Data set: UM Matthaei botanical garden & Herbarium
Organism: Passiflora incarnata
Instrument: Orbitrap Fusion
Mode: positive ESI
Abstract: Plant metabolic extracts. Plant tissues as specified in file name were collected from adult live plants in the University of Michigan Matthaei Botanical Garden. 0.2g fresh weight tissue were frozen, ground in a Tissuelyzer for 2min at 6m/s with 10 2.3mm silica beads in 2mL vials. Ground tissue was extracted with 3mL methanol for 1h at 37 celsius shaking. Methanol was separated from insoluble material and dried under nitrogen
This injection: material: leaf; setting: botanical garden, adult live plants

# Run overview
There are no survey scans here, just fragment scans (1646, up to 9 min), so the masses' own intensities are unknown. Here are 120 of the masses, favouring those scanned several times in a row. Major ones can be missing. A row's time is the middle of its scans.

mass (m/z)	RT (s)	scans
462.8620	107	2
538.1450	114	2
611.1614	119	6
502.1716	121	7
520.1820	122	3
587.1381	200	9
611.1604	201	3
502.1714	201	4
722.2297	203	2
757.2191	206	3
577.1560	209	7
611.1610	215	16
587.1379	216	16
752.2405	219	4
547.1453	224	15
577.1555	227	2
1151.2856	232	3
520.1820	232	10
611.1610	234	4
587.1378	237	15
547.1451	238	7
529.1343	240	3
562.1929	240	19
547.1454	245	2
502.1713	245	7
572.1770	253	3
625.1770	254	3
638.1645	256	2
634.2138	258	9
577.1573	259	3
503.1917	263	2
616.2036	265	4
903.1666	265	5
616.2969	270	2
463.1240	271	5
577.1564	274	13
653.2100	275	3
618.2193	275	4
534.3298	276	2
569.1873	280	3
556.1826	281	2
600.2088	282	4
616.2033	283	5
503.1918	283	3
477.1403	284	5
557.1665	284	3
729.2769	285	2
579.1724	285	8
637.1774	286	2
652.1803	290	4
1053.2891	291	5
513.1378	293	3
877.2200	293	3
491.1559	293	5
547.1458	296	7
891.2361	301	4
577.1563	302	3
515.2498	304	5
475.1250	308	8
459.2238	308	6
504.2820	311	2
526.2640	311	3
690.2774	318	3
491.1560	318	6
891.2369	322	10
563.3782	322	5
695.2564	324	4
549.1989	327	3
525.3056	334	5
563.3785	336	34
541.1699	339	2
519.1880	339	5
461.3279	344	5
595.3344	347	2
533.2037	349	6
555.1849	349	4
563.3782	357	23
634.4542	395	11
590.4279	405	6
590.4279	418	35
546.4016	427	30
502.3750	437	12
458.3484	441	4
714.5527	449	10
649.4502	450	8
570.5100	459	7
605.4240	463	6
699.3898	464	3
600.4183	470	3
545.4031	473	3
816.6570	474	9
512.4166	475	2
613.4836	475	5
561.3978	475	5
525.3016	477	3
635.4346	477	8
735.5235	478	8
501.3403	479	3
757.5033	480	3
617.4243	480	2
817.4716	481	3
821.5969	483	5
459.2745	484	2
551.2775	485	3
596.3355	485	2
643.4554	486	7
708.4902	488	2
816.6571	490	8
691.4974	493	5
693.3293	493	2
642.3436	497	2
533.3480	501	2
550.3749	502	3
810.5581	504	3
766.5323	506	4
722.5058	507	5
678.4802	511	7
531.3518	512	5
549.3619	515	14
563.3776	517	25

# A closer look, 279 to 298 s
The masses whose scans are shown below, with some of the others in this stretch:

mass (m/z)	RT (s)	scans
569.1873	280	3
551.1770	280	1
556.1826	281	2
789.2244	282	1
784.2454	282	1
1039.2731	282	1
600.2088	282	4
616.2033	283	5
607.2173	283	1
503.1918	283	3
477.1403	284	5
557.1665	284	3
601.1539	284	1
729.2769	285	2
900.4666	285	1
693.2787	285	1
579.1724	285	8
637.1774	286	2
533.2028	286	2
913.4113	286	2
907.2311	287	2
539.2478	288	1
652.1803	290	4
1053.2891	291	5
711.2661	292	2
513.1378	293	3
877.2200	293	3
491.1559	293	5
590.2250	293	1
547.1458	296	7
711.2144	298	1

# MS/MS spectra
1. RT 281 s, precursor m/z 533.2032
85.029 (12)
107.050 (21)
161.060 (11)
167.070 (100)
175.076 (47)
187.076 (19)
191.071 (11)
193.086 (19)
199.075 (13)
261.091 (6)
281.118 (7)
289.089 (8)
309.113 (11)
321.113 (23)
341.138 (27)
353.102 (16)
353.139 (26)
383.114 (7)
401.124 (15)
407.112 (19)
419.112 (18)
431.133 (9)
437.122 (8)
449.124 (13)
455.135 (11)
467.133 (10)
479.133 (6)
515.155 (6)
Tentatively COc1cc(C2Oc3c(OC)cc(C=CCO)cc3C2COC2OC(CO)C(O)C(O)C2O)cc(OC)c1O or a related isomer (C27H34O12, [M+H-H2O]+). (p = 0.51). Likely class: 2-arylbenzofuran flavonoids.
Annotated peaks:
467.133 C25H23O9+
455.135 C24H23O9+
449.124 C25H21O8+
437.122 C24H21O8+
431.133 C22H23O9+
419.112 C24H19O7+
401.124 C21H21O8+
383.114 C21H19O7+
353.139 C21H21O5+
353.102 C20H17O6+
341.138 C20H21O5+
321.113 C20H17O4+
309.113 C19H17O4+
281.118 C18H17O3+
261.091 C18H13O2+
199.075 C13H11O2+
193.086 C11H13O3+
191.071 C11H11O3+
187.076 C12H11O2+
175.076 C11H11O2+
167.070 C9H11O3+
161.060 C10H9O2+
107.050 C7H7O+
85.029 C4H5O2+

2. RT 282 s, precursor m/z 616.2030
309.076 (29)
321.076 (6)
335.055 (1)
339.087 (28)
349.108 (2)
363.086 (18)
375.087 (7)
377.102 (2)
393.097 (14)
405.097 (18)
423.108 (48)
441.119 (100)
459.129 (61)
Ion formula C30H34NO13+; adduct and structure open. (p = 0.94).
Annotated peaks:
459.129 C23H23O10+
441.119 C23H21O9+
423.108 C23H19O8+
405.097 C23H17O7+
393.097 C22H17O7+
375.087 C22H15O6+
363.086 C21H15O6+
339.087 C19H15O6+
321.076 C19H13O5+
309.076 C18H13O5+

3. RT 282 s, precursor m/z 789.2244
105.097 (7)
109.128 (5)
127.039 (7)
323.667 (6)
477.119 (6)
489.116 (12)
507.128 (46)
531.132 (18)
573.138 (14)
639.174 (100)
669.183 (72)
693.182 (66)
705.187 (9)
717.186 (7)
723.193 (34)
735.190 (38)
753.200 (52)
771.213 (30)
Mass differences fit H2O to 771.213. By mass alone: 127.039 C6H7O3+. No confident formula. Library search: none.

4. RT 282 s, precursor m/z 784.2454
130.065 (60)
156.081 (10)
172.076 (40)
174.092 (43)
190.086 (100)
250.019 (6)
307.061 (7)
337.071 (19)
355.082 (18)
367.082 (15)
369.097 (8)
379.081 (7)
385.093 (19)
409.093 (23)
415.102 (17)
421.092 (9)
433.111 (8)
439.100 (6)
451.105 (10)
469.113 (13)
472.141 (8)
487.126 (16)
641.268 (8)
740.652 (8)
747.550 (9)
By mass alone: 156.081 C11H10N+, 130.065 C9H8N+. Possible markers: 130.065 (indole methylene). No confident formula. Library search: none.

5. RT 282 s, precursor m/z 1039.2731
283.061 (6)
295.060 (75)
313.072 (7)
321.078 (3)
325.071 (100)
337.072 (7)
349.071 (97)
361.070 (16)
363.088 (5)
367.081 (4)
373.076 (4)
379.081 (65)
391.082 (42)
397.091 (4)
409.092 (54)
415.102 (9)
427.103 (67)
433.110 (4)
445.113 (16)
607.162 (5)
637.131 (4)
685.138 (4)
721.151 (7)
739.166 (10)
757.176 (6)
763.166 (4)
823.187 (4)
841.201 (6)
Likely formula C49H50O25 ([M+H]+, ion C49H51O25+). (p = 0.78). Likely class: Flavonoids.
Annotated peaks:
757.176 C39H33O16+
739.166 C39H31O15+
685.138 C32H29O17+
637.131 C17H33O25+
607.162 C35H27O10+
445.113 C22H21O10+
427.103 C22H19O9+
415.102 C21H19O9+
409.092 C22H17O8+
391.082 C22H15O7+
379.081 C21H15O7+
373.076 C15H17O11+
363.088 C21H15O6+
361.070 C21H13O6+
349.071 C20H13O6+
337.072 C19H13O6+
325.071 C18H13O6+
313.072 C17H13O6+
295.060 C17H11O5+
283.061 C16H11O5+

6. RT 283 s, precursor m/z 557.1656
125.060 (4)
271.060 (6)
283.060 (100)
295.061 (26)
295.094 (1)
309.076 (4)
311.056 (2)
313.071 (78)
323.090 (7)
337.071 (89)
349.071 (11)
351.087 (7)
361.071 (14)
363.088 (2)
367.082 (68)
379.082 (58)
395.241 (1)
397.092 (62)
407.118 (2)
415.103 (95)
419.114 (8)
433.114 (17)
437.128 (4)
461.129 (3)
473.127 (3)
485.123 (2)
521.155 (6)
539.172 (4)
Ranked ion formulas (unconfirmed): C28H29O12+ 0.85. Top candidate: [M+H]+ of C28H28O12. Under C28H29O12+: fragment formulas: 433.114 C21H21O10+, 419.114 C24H19O7+, 415.103 C21H19O9+, 397.092 C21H17O8+, 379.082 C21H15O7+, 367.082 C20H15O7+, 361.071 C21H13O6+, 351.087 C20H15O6+, 349.071 C20H13O6+, 337.071 C19H13O6+, 323.090 C19H15O5+, 313.071 C17H13O6+, 295.061 C17H11O5+, 283.060 C16H11O5+, 271.060 C15H11O5+, 125.060 C7H9O2+. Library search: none.

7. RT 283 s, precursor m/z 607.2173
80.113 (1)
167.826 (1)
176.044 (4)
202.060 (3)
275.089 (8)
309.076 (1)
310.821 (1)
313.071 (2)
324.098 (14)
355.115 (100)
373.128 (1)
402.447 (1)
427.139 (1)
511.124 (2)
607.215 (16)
Tentative composition C31H36NaO11+. This scan alone may not settle the call. (p = 0.85).
Annotated peaks:
607.215 C31H36NaO11+ precursor
355.115 C18H20NaO6+
275.089 C13H16NaO5+

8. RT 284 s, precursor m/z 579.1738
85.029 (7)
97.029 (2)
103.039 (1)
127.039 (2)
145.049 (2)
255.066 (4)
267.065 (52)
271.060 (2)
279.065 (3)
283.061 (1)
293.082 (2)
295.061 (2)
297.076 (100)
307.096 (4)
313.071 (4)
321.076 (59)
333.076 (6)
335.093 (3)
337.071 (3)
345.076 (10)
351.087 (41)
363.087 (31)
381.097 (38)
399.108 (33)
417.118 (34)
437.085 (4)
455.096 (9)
Likely formula C27H30O14 ([M+H]+, ion C27H31O14+). (p = 0.99). Likely class: Flavonoids.
Annotated peaks:
417.118 C21H21O9+
399.108 C21H19O8+
381.097 C21H17O7+
351.087 C20H15O6+
321.076 C19H13O5+
313.071 C17H13O6+
297.076 C17H13O5+
267.065 C16H11O4+
85.029 C4H5O2+

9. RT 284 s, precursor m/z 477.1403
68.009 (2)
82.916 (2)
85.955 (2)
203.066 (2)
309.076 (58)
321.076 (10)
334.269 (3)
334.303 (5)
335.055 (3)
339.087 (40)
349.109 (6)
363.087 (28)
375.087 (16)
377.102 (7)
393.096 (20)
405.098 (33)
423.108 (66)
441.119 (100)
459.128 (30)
Likely formula C23H24O11 ([M+H]+, ion C23H25O11+). (p = 0.94).
Annotated peaks:
459.128 C23H23O10+ (H2O lost)
441.119 C23H21O9+ (2 H2O lost)
423.108 C23H19O8+ (3 H2O lost)
405.098 C23H17O7+
393.096 C22H17O7+
377.102 C22H17O6+
375.087 C22H15O6+
363.087 C21H15O6+
339.087 C19H15O6+
309.076 C18H13O5+

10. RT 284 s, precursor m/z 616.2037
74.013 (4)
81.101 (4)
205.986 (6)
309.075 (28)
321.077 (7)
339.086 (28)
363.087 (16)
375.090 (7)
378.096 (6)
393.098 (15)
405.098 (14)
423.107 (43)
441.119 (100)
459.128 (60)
Ion formula C30H34NO13+; adduct and structure open. (p = 0.94).
Annotated peaks:
459.128 C23H23O10+
441.119 C23H21O9+
423.107 C23H19O8+
405.098 C23H17O7+
393.098 C22H17O7+
378.096 C21H16NO6+
363.087 C21H15O6+
339.086 C19H15O6+
321.077 C19H13O5+
309.075 C18H13O5+

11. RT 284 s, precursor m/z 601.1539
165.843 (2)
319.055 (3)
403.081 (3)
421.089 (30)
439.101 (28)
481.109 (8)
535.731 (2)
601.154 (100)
Elutes with scan 8, and the two masses fit one molecule, C27H30O14, as [M+H]+ there and [M+Na]+ here. So this ion is probably C27H30NaO14+.
Annotated peaks:
601.154 C27H30NaO14+ precursor
481.109 C23H22NaO10+
439.101 C21H20NaO9+
421.089 C21H18NaO8+
403.081 C21H16NaO7+
Candidates for C27H30O14 [M+Na]+, with the chance of each:
0.30 CC1OC(c2c(OC3OC(CO)C(O)C(O)C3O)cc3oc(-c4ccc(O)cc4)cc(=O)c3c2O)C(O)C(O)C1O
0.17 O=c1cc(-c2ccccc2)oc2c(C3OC(CO)C(O)C(O)C3O)c(OC3OC(CO)C(O)C(O)C3O)cc(O)c12
0.07 O=c1cc(-c2ccccc2)oc2cc(O)c(C3OC(COC4OC(CO)C(O)C(O)C4O)C(O)C(O)C3O)c(O)c12
0.46 not listed

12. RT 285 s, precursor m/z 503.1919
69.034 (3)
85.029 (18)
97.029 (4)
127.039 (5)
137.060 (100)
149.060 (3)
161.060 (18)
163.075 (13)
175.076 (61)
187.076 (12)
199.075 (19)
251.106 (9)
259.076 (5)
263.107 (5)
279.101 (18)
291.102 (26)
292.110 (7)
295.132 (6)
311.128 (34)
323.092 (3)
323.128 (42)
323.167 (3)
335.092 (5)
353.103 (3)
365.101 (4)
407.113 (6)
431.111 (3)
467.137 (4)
Ion formula C26H31O10+; adduct and structure open. (p = 1.00).
Annotated peaks:
407.113 C23H19O7+
323.128 C20H19O4+
311.128 C19H19O4+
295.132 C19H19O3+
291.102 C19H15O3+
279.101 C18H15O3+
263.107 C18H15O2+
259.076 C18H11O2+
251.106 C17H15O2+
199.075 C13H11O2+
187.076 C12H11O2+
175.076 C11H11O2+
163.075 C10H11O2+
161.060 C10H9O2+
137.060 C8H9O2+
127.039 C6H7O3+
97.029 C5H5O2+
85.029 C4H5O2+

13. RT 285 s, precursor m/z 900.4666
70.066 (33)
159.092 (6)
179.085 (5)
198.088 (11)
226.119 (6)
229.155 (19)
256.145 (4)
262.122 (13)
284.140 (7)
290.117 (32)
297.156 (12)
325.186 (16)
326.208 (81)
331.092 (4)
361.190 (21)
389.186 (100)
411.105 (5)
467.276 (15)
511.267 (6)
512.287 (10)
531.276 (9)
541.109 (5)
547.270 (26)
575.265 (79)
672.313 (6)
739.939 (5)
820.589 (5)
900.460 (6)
By mass alone: 159.092 C10H11N2+, 70.066 C4H8N+. Possible markers: 70.066 (proline immonium). No confident formula. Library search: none.

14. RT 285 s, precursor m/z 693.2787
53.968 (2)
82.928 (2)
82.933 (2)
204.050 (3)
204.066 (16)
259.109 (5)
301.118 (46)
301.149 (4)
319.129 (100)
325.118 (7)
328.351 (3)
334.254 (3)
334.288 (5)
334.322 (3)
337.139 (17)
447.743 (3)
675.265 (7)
Likely formula C35H40N4O11 ([M+H]+, ion C35H41N4O11+). (p = 0.74). Likely class: Tetrapyrroles and derivatives.
Annotated peaks:
675.265 C35H39N4O10+ (H2O lost)
337.139 C16H21N2O6+
325.118 C18H17N2O4+
319.129 C16H19N2O5+
301.118 C16H17N2O4+
259.109 C14H15N2O3+
204.066 C11H10NO3+
Candidates for C35H40N4O11 [M+H]+, with the chance of each:
0.11 COC(=O)C1C(=O)c2c([nH]c(Cc3[nH]c(C=O)c(C)c3CCO)c2C)C1c1[nH]c(C=C2NC(=O)C(C(O)CO)=C2CO)c(C)c1CCC(=O)O (in silico)
0.89 not listed

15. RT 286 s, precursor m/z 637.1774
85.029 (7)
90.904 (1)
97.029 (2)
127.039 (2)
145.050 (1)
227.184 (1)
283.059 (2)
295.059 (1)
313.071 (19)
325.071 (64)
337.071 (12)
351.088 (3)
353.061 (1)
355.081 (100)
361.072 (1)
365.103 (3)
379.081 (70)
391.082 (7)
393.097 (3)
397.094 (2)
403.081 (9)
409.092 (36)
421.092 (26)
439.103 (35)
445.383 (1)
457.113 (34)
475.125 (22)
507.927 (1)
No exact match. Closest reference: Anomaloflavone, COc1ccc(-c2cc(=O)c3c(O)c(C4OC(CO)C(O)C(OC5OC(CO)C(O)C(O)C5O)C4O)c(O)cc3o2)cc1 ([M+H]+ 609.1814), shifted by +27.9949 (+CO). So [M+H]+ of C29H32O16.
Annotated peaks:
475.125 C23H23O11+
457.113 C23H21O10+
439.103 C23H19O9+
409.092 C22H17O8+
393.097 C22H17O7+
379.081 C21H15O7+
365.103 C21H17O6+
355.081 C19H15O7+
351.088 C20H15O6+
337.071 C19H13O6+
325.071 C18H13O6+
313.071 C17H13O6+
145.050 C6H9O4+
127.039 C6H7O3+

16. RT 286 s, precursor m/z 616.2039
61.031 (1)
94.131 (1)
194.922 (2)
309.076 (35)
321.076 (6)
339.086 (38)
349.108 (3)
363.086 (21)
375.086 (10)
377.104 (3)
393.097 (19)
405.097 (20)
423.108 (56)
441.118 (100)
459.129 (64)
Ion formula C30H34NO13+; adduct and structure open. (p = 0.94).
Annotated peaks:
459.129 C23H23O10+
441.118 C23H21O9+
423.108 C23H19O8+
405.097 C23H17O7+
393.097 C22H17O7+
375.086 C22H15O6+
363.086 C21H15O6+
339.086 C19H15O6+
321.076 C19H13O5+
309.076 C18H13O5+

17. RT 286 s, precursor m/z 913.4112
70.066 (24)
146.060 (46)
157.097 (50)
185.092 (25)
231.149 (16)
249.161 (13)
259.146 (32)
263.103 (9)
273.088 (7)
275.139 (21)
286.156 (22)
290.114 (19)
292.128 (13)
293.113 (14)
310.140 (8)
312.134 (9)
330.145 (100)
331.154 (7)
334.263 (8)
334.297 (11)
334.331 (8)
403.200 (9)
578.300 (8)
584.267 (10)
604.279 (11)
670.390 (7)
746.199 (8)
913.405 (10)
By mass alone: 70.066 C4H8N+. Possible markers: 70.066 (proline immonium). No confident formula. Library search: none.

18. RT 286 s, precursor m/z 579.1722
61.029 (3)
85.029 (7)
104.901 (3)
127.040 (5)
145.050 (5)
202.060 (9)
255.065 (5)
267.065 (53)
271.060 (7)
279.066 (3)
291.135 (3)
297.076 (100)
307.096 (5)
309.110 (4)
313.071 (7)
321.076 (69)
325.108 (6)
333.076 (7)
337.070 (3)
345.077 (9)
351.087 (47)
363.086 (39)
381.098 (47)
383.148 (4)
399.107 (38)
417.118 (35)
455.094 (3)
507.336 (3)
Likely formula C27H30O14 ([M+H]+, ion C27H31O14+). (p = 0.98). Likely class: Flavonoids.
Annotated peaks:
417.118 C21H21O9+
399.107 C21H19O8+
383.148 C22H23O6+
381.098 C21H17O7+
351.087 C20H15O6+
325.108 C19H17O5+
321.076 C19H13O5+
313.071 C17H13O6+
307.096 C19H15O4+
297.076 C17H13O5+
271.060 C15H11O5+
267.065 C16H11O4+
255.065 C15H11O4+
145.050 C6H9O4+
127.040 C6H7O3+
85.029 C4H5O2+

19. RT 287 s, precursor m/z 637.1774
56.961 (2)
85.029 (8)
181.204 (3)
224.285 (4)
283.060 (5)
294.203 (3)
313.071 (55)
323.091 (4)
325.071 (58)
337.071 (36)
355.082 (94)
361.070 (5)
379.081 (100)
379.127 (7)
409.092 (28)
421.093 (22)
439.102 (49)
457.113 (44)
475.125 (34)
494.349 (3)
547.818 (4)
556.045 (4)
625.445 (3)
Likely formula C29H32O16 ([M+H]+, ion C29H33O16+). (p = 0.99).
Annotated peaks:
475.125 C23H23O11+
457.113 C23H21O10+
439.102 C23H19O9+
409.092 C22H17O8+
379.081 C21H15O7+
355.082 C19H15O7+
337.071 C19H13O6+
325.071 C18H13O6+
313.071 C17H13O6+
283.060 C16H11O5+
85.029 C4H5O2+

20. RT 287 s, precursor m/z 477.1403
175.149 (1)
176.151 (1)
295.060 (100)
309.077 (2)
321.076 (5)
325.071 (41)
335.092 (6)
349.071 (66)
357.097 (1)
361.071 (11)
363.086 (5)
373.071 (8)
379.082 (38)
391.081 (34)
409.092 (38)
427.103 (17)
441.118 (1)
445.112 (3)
Likely formula C23H24O11 ([M+H]+, ion C23H25O11+). (p = 0.99).
Annotated peaks:
427.103 C22H19O9+
409.092 C22H17O8+
391.081 C22H15O7+
379.082 C21H15O7+
373.071 C22H13O6+
363.086 C21H15O6+
361.071 C21H13O6+
349.071 C20H13O6+
335.092 C20H15O5+
325.071 C18H13O6+
295.060 C17H11O5+

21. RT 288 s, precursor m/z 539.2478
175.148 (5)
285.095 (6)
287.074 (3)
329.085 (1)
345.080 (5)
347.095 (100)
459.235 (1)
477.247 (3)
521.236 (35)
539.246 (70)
Likely formula C25H40O11 ([M+Na]+, ion C25H40NaO11+). (p = 0.99).
Annotated peaks:
539.246 C25H40NaO11+ precursor
521.236 C25H38NaO10+ (H2O lost)
347.095 C12H20NaO10+
345.080 C12H18NaO10+
285.095 C11H18NaO7+
175.148 C13H19+

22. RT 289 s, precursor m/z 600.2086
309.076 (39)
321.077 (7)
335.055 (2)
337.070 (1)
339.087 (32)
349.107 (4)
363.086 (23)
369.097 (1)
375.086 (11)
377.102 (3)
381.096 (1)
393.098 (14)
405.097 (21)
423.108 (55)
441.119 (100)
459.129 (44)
Tentative composition C30H34NO12+. This scan alone may not settle the call. (p = 0.75).
Annotated peaks:
459.129 C23H23O10+
441.119 C23H21O9+
423.108 C23H19O8+
405.097 C23H17O7+
393.098 C22H17O7+
375.086 C22H15O6+
363.086 C21H15O6+
339.087 C19H15O6+
321.077 C19H13O5+
309.076 C18H13O5+

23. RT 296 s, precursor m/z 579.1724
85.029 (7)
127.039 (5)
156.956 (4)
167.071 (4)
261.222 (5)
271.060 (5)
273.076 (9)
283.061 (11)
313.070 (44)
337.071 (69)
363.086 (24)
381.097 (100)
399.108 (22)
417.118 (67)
Tentatively CC1OC(c2c(OC3OC(CO)C(O)C(O)C3O)cc3oc(-c4ccc(O)cc4)cc(=O)c3c2O)C(O)C(O)C1O or a related isomer (C27H30O14, [M+H]+). (p = 0.51). Likely class: Flavonoids.
Annotated peaks:
417.118 C21H21O9+
399.108 C21H19O8+
381.097 C21H17O7+
337.071 C19H13O6+
313.070 C17H13O6+
283.061 C16H11O5+
273.076 C15H13O5+
271.060 C15H11O5+
127.039 C6H7O3+
85.029 C4H5O2+

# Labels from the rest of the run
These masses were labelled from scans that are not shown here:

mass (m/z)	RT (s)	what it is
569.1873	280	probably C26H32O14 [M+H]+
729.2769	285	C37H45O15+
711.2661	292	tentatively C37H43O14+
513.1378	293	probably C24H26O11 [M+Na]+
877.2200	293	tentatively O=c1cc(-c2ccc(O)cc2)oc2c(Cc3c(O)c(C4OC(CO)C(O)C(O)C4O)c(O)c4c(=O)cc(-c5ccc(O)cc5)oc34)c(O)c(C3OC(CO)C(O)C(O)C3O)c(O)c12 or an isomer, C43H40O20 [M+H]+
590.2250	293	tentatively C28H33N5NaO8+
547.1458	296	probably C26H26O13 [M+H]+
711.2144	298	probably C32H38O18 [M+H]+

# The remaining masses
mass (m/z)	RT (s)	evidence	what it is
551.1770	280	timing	probably [M+H-H2O]+ of the molecule that gives 569.1873 (C26H32O14)
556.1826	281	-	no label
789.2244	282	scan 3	no label
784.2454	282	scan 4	no label
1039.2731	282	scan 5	probably C49H50O25 [M+H]+
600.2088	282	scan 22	tentatively C30H34NO12+
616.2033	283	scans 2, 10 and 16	C30H34NO13+
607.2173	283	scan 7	tentatively C31H36NaO11+
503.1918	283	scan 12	C26H31O10+
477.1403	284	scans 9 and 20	probably C23H24O11 [M+H]+
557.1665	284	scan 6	no label
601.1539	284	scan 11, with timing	probably [M+Na]+ of the molecule that gives 579.1724 (C27H30O14)
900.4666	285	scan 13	no label
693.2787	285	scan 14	probably C35H40N4O11 [M+H]+
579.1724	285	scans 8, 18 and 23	tentatively CC1OC(c2c(OC3OC(CO)C(O)C(O)C3O)cc3oc(-c4ccc(O)cc4)cc(=O)c3c2O)C(O)C(O)C1O or an isomer, C27H30O14 [M+H]+
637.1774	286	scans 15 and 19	probably C29H32O16 [M+H]+
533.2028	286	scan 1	tentatively COc1cc(C2Oc3c(OC)cc(C=CCO)cc3C2COC2OC(CO)C(O)C(O)C2O)cc(OC)c1O or an isomer, C27H34O12 [M+H-H2O]+
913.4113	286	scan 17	no label
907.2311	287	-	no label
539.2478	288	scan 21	probably C25H40O11 [M+Na]+
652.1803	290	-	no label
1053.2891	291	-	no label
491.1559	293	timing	probably [M+H]+ of the molecule that gives 513.1378 (C24H26O11)

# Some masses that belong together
- At 280 s, 2 masses probably come from one molecule, C26H32O14: 569.1873 [M+H]+ and 551.1770 [M+H-H2O]+.
- At 285 s, 2 masses probably come from one molecule, tentatively CC1OC(c2c(OC3OC(CO)C(O)C(O)C3O)cc3oc(-c4ccc(O)cc4)cc(=O)c3c2O)C(O)C(O)C1O or an isomer (C27H30O14): 579.1724 [M+H]+ and 601.1539 [M+Na]+.
- At 293 s, 2 masses probably come from one molecule, C24H26O11: 513.1378 [M+Na]+ and 491.1559 [M+H]+.